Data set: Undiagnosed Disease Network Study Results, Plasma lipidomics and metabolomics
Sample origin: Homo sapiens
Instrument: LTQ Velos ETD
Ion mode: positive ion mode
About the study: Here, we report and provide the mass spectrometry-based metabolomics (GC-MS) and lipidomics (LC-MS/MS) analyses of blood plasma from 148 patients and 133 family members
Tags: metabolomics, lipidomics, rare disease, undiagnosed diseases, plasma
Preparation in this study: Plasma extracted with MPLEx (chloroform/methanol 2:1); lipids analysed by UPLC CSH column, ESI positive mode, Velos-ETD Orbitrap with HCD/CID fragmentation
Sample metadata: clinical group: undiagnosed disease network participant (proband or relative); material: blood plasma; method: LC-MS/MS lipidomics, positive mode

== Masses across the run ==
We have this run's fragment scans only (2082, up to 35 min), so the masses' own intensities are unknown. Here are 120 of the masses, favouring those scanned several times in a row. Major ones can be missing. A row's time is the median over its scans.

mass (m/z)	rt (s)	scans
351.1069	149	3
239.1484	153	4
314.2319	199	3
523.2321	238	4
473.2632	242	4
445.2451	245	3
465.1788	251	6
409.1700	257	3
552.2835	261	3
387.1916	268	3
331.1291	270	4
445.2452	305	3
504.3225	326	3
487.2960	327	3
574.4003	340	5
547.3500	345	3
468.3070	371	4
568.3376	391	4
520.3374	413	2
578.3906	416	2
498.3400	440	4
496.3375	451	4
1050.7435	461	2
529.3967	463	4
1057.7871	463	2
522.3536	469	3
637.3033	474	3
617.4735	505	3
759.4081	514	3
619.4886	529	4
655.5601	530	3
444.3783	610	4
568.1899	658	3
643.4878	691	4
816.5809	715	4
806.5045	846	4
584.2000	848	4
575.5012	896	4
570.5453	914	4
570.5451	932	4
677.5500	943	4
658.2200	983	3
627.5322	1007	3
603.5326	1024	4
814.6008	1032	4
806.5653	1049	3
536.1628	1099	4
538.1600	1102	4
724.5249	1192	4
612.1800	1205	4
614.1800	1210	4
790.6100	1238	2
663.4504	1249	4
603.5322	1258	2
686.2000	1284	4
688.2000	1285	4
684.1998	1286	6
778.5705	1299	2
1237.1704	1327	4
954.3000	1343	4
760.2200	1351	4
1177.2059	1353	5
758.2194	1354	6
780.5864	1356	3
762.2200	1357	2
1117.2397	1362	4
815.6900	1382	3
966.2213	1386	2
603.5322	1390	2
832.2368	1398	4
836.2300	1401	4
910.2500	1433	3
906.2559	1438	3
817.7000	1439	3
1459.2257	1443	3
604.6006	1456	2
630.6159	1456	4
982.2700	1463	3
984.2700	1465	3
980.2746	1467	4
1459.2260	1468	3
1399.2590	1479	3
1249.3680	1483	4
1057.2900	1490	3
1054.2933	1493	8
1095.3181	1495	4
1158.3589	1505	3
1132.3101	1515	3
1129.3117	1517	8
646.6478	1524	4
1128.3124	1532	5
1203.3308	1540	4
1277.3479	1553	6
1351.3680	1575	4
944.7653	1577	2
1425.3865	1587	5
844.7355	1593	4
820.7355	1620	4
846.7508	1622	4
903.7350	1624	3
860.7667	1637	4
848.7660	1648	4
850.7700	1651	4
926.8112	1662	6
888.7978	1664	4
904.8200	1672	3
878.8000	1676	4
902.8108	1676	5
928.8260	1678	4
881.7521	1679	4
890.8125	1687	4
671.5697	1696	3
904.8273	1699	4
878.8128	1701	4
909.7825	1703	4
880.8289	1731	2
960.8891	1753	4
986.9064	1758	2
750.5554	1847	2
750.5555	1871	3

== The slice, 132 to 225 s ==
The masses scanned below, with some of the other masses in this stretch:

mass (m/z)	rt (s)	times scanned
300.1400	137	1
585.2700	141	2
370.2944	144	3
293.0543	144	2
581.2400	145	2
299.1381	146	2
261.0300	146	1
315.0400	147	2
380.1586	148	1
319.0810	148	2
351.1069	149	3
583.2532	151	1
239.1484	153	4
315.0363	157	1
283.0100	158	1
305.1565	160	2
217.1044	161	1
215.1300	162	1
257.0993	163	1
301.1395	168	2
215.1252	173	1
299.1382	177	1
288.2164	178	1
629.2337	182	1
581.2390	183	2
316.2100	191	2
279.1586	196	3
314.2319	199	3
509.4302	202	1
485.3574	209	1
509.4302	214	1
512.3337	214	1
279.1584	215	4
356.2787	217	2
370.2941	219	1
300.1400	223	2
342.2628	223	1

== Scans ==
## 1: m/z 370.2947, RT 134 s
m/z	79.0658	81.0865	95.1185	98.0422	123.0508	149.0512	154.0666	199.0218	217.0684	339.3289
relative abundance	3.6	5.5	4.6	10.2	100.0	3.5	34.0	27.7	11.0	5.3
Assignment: Tentative composition C21H40NO4+. A better scan would help confirm this. Some main peaks are unassigned, so the spectrum may be mixed.

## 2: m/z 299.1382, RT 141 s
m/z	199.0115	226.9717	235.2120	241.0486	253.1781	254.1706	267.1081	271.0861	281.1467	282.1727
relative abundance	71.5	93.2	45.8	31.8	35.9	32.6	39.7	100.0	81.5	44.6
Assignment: Tentative composition C17H19N2O3+. A better scan would help confirm this. Some main peaks are unassigned, so the spectrum may be mixed.

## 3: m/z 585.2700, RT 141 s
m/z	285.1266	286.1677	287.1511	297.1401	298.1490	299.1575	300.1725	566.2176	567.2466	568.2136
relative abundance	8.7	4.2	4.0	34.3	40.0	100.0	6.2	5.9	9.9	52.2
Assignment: Tentative composition C32H42ClN2O6+.

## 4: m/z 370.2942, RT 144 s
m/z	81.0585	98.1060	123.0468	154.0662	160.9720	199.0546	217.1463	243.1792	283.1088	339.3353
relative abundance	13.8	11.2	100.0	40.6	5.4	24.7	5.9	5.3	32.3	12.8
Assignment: Tentative composition C21H40NO4+.

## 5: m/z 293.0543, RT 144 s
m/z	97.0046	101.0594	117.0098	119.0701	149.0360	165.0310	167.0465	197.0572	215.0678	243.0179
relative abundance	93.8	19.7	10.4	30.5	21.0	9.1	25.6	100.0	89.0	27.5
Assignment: Likely inorganic or metal-containing ion. A better scan would help confirm this. Estimated probability 0.78.

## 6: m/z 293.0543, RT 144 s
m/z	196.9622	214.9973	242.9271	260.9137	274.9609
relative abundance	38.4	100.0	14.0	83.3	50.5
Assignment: Likely inorganic or metal-containing ion. Estimated probability 0.80.

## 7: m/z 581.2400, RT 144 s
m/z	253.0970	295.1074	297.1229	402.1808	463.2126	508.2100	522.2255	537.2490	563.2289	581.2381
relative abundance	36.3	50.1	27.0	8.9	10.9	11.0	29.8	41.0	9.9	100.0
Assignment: C33H33N4O6+; most likely C33H32N4O6 as [M+H]+. No structure assigned. Estimated probability 0.75. Likely class: Tetrapyrroles and derivatives.
Peak formulas, by exact mass: m/z 581.2381 C33H33N4O6+ precursor; m/z 563.2289 C33H31N4O5+ (loss of H2O); m/z 537.2490 C32H33N4O4+ (loss of CO2); m/z 508.2100 C32H30NO5+ (loss of CH3N3O); m/z 402.1808 C24H24N3O3+; m/z 297.1229 C17H17N2O3+; m/z 295.1074 C17H15N2O3+; m/z 253.0970 C15H13N2O2+

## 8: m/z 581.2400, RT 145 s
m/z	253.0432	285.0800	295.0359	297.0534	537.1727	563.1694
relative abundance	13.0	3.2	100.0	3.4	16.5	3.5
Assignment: Tentative composition C33H33N4O6+. Estimated probability 0.73. Likely class: Tetrapyrroles and derivatives. A better scan would help confirm this.

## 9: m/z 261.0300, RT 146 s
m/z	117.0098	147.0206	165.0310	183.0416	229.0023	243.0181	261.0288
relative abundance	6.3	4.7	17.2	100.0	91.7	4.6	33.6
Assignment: Likely metal adduct ion. Estimated probability 0.72.

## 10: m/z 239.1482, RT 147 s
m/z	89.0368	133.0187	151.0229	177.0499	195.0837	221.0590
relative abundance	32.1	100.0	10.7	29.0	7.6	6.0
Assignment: Ion formula C10H23O6+; adduct and structure open. A better scan would help confirm this. Some main peaks are unassigned, so the spectrum may be mixed.

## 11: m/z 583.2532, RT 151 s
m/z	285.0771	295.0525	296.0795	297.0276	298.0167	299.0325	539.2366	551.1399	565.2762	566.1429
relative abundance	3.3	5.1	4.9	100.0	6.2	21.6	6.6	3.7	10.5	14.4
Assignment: Tentative composition C33H35N4O6+. A better scan would help confirm this. Estimated probability 0.69.

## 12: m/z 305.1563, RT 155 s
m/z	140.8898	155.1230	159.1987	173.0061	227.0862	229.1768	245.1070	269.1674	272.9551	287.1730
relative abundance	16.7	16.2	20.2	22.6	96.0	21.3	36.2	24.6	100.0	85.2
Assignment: Ion formula C12H26NaO7+; adduct and structure open. This ion alone may not settle the call. Some main peaks are unassigned, so the spectrum may be mixed.

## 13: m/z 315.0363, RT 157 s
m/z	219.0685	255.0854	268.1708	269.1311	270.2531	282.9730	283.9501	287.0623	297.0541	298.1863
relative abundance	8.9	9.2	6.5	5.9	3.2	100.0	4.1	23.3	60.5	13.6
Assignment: Likely inorganic or metal-containing ion. A better scan would help confirm this. Estimated probability 0.78.

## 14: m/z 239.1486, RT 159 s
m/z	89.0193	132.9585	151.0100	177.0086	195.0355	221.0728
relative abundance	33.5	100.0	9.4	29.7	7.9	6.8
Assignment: Ion formula C10H23O6+; adduct and structure open. A better scan would help confirm this. Some main peaks are unassigned, so the spectrum may be mixed.

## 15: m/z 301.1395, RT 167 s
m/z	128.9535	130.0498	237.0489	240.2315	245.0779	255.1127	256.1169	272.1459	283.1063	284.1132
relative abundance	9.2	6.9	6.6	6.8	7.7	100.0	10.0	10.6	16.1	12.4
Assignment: Mass differences fit NH3 to 284.1132. Low-mass fragments fit 130.0498 C5H8NO3+.

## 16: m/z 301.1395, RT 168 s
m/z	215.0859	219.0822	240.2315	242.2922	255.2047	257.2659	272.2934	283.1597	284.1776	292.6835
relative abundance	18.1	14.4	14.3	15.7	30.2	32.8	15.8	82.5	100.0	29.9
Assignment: Tentative composition C16H22NaO4+. A better scan would help confirm this. Some main peaks are unassigned, so the spectrum may be mixed.

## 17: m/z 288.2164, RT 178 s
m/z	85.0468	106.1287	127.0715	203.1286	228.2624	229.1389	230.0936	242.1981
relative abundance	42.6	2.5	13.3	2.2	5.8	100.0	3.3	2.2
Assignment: Tentative composition C15H30NO4+. A better scan would help confirm this. Some main peaks are unassigned, so the spectrum may be mixed.

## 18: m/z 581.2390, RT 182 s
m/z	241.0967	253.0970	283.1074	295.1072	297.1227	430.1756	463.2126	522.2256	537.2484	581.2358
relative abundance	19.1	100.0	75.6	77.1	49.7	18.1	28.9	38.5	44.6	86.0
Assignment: C33H33N4O6+; most likely C33H32N4O6 as [M+H]+. No structure assigned. Estimated probability 0.74. Likely class: Tetrapyrroles and derivatives.
Possible structures for C33H32N4O6 [M+H]+ (probability): 0.07 C#CC1=C(C)C(=O)NC1=Cc1[nH]c(C=C2N=C(C=C3NC(=O)C(C=C)=C3C)C(C)=C2CCC(=O)O)c(CCC(=O)O)c1C (in silico); 0.03 C=CC1=C(C)C(=Cc2[nH]c(C=C3NC(=O)C(C=CC(=O)O)=C3C)c(C)c2C=C)N=C1C=C1NC(=O)C(CCC(=O)O)=C1C (in silico); 0.90 something else
Peak formulas, by exact mass: m/z 581.2358 C33H33N4O6+ precursor; m/z 537.2484 C32H33N4O4+ (loss of CO2); m/z 430.1756 C25H24N3O4+; m/z 297.1227 C17H17N2O3+; m/z 295.1072 C17H15N2O3+; m/z 283.1074 C16H15N2O3+; m/z 253.0970 C15H13N2O2+; m/z 241.0967 C14H13N2O2+

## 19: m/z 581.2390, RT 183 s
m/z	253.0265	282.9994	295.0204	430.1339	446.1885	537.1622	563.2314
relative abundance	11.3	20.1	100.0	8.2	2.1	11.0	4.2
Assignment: Tentative composition C33H33N4O6+. A better scan would help confirm this. Estimated probability 0.73.

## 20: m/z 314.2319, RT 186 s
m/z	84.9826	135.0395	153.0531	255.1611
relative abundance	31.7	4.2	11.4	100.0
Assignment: Tentative composition C17H32NO4+. A better scan would help confirm this.

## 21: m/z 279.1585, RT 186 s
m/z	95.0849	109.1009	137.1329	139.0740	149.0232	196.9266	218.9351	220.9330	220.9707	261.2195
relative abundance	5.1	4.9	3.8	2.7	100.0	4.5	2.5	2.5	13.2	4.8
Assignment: C16H23O4+; most likely C16H22O4 as [M+H]+. No structure assigned. Estimated probability 0.94. Likely class: Benzene and substituted derivatives.
Peak formulas, by exact mass: m/z 149.0232 C8H5O3+; m/z 109.1009 C8H13+; m/z 95.0849 C7H11+

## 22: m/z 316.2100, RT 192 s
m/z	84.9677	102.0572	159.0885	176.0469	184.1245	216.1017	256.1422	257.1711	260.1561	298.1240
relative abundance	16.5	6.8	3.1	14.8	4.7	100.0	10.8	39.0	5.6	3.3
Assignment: Tentative composition C16H30NO5+. A better scan would help confirm this. Some main peaks are unassigned, so the spectrum may be mixed.

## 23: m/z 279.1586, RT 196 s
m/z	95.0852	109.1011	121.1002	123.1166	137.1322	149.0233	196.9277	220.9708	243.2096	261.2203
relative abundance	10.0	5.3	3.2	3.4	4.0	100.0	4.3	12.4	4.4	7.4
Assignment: C16H23O4+; most likely C16H22O4 as [M+H]+. No structure assigned. Estimated probability 0.93. Likely class: Benzene and substituted derivatives.
Peak formulas, by exact mass: m/z 149.0233 C8H5O3+; m/z 137.1322 C10H17+; m/z 109.1011 C8H13+; m/z 95.0852 C7H11+

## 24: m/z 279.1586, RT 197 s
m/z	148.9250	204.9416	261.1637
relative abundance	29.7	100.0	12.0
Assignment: Tentative composition C16H23O4+. A better scan would help confirm this. Some main peaks are unassigned, so the spectrum may be mixed.

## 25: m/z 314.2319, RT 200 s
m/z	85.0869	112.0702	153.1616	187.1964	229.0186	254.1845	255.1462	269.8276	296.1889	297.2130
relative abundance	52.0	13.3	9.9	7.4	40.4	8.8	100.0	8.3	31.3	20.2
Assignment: Tentative composition C17H32NO4+. A better scan would help confirm this.

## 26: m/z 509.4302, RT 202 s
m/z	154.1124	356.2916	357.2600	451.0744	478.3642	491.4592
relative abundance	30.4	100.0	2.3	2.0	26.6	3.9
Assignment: Tentatively Bis(1,2,2,6,6-pentamethyl-4-piperidyl) sebacate, CN1C(C)(C)CC(OC(=O)CCCCCCCCC(=O)OC2CC(C)(C)N(C)C(C)(C)C2)CC1(C)C or a related isomer (C30H56N2O4, [M+H]+). A better scan would help confirm this. Estimated probability 0.50.
Possible structures for C30H56N2O4 [M+H]+ (probability): 0.22 Bis(1,2,2,6,6-pentamethyl-4-piperidyl) sebacate, CN1C(C)(C)CC(OC(=O)CCCCCCCCC(=O)OC2CC(C)(C)N(C)C(C)(C)C2)CC1(C)C; 0.78 something else

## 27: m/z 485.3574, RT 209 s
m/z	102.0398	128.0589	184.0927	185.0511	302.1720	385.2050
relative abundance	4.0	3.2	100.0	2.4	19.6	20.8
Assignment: Tentative composition C26H49N2O6+. A better scan would help confirm this. Some main peaks are unassigned, so the spectrum may be mixed.

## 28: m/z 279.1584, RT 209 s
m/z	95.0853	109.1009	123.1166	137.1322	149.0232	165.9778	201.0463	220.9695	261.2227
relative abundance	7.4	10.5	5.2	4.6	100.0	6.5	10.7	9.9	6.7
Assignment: Tentatively Dibutyl phthalate, CCCCOC(=O)c1ccccc1C(=O)OCCCC or a related isomer (C16H22O4, [M+H]+). Estimated probability 0.50. Likely class: Benzene and substituted derivatives.
Peak formulas, by exact mass: m/z 149.0232 C8H5O3+; m/z 137.1322 C10H17+; m/z 123.1166 C9H15+; m/z 109.1009 C8H13+; m/z 95.0853 C7H11+

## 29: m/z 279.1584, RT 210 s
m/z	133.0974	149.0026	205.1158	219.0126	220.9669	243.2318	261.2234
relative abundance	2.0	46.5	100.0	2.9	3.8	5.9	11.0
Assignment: Tentative composition C16H23O4+. A better scan would help confirm this. Some main peaks are unassigned, so the spectrum may be mixed.

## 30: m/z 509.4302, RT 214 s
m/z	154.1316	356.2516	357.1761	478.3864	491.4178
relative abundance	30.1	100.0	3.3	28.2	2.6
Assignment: Tentative composition C30H57N2O4+. A better scan would help confirm this.

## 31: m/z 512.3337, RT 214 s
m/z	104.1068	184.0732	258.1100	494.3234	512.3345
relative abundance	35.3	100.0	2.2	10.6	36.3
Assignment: Tentatively the lipid LPC 16:0;O (C24H50NO8P, [M+H]+). Estimated probability 0.99.
Peak formulas, by exact mass: m/z 512.3345 C24H51NO8P+ precursor; m/z 494.3234 C24H49NO7P+ (loss of H2O); m/z 184.0732 C5H15NO4P+; m/z 104.1068 C5H14NO+

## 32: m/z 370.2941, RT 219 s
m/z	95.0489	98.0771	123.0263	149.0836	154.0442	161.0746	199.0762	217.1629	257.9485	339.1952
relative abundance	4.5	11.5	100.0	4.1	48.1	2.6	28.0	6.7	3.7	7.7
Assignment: Tentative composition C21H40NO4+. A better scan would help confirm this. Some main peaks are unassigned, so the spectrum may be mixed.

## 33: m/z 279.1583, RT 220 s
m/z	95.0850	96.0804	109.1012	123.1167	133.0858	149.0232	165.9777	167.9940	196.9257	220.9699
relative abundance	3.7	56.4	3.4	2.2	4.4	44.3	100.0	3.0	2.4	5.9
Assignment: Tentative composition C16H23O4+. A better scan would help confirm this.

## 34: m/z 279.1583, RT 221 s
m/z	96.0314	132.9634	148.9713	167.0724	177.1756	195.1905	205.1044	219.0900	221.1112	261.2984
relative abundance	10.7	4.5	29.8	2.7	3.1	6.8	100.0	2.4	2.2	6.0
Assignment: Tentative composition C16H23O4+. A better scan would help confirm this. Some main peaks are unassigned, so the spectrum may be mixed.

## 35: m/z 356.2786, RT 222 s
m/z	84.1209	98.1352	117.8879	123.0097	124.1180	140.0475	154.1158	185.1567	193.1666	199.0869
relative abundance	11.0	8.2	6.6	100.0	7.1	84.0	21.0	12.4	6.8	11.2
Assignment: Tentative composition C20H38NO4+. A better scan would help confirm this.

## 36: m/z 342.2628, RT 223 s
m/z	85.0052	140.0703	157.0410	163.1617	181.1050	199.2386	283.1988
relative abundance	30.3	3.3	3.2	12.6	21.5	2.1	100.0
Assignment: Tentative composition C19H36NO4+. A better scan would help confirm this. Some main peaks are unassigned, so the spectrum may be mixed.

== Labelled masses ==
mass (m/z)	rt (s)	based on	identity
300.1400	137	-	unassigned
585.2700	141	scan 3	tentatively C32H42ClN2O6+
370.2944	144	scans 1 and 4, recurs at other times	tentatively C21H40NO4+ (the spectrum may be mixed) (perhaps background, or a peak's tail)
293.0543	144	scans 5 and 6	probably an inorganic or metal-containing ion
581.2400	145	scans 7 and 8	probably C33H32N4O6 [M+H]+
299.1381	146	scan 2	tentatively C17H19N2O3+ (the spectrum may be mixed)
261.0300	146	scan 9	probably a metal adduct ion
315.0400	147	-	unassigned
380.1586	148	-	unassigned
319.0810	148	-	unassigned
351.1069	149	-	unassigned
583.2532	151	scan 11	tentatively C33H35N4O6+
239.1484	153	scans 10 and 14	probably C10H23O6+ (the spectrum may be mixed)
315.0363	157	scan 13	probably an inorganic or metal-containing ion
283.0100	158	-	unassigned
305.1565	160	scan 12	probably C12H26NaO7+ (the spectrum may be mixed)
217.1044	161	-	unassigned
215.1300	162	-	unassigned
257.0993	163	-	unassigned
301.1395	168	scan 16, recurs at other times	tentatively C16H22NaO4+ (the spectrum may be mixed) (perhaps background, or a peak's tail)
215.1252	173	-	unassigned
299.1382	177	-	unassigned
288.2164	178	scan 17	tentatively C15H30NO4+ (the spectrum may be mixed)
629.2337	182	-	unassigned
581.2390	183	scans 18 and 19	probably C33H32N4O6 [M+H]+
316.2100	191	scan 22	tentatively C16H30NO5+ (the spectrum may be mixed)
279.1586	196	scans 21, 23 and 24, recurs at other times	probably C16H22O4 [M+H]+ (perhaps background, or a peak's tail)
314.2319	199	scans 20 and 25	tentatively C17H32NO4+
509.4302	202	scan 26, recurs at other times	tentatively Bis(1,2,2,6,6-pentamethyl-4-piperidyl) sebacate or an isomer, C30H56N2O4 [M+H]+, usually a lab contaminant (perhaps background, or a peak's tail)
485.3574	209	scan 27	tentatively C26H49N2O6+ (the spectrum may be mixed)
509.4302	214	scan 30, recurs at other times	tentatively C30H57N2O4+ (perhaps background, or a peak's tail)
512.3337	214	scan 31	tentatively LPC 16:0;O, C24H50NO8P [M+H]+
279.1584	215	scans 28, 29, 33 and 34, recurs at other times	tentatively Dibutyl phthalate or an isomer, C16H22O4 [M+H]+, usually a lab contaminant (perhaps background, or a peak's tail)
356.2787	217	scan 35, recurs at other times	tentatively C20H38NO4+ (perhaps background, or a peak's tail)
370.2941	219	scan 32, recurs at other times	tentatively C21H40NO4+ (the spectrum may be mixed) (perhaps background, or a peak's tail)
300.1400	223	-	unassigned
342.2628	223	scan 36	tentatively C19H36NO4+ (the spectrum may be mixed)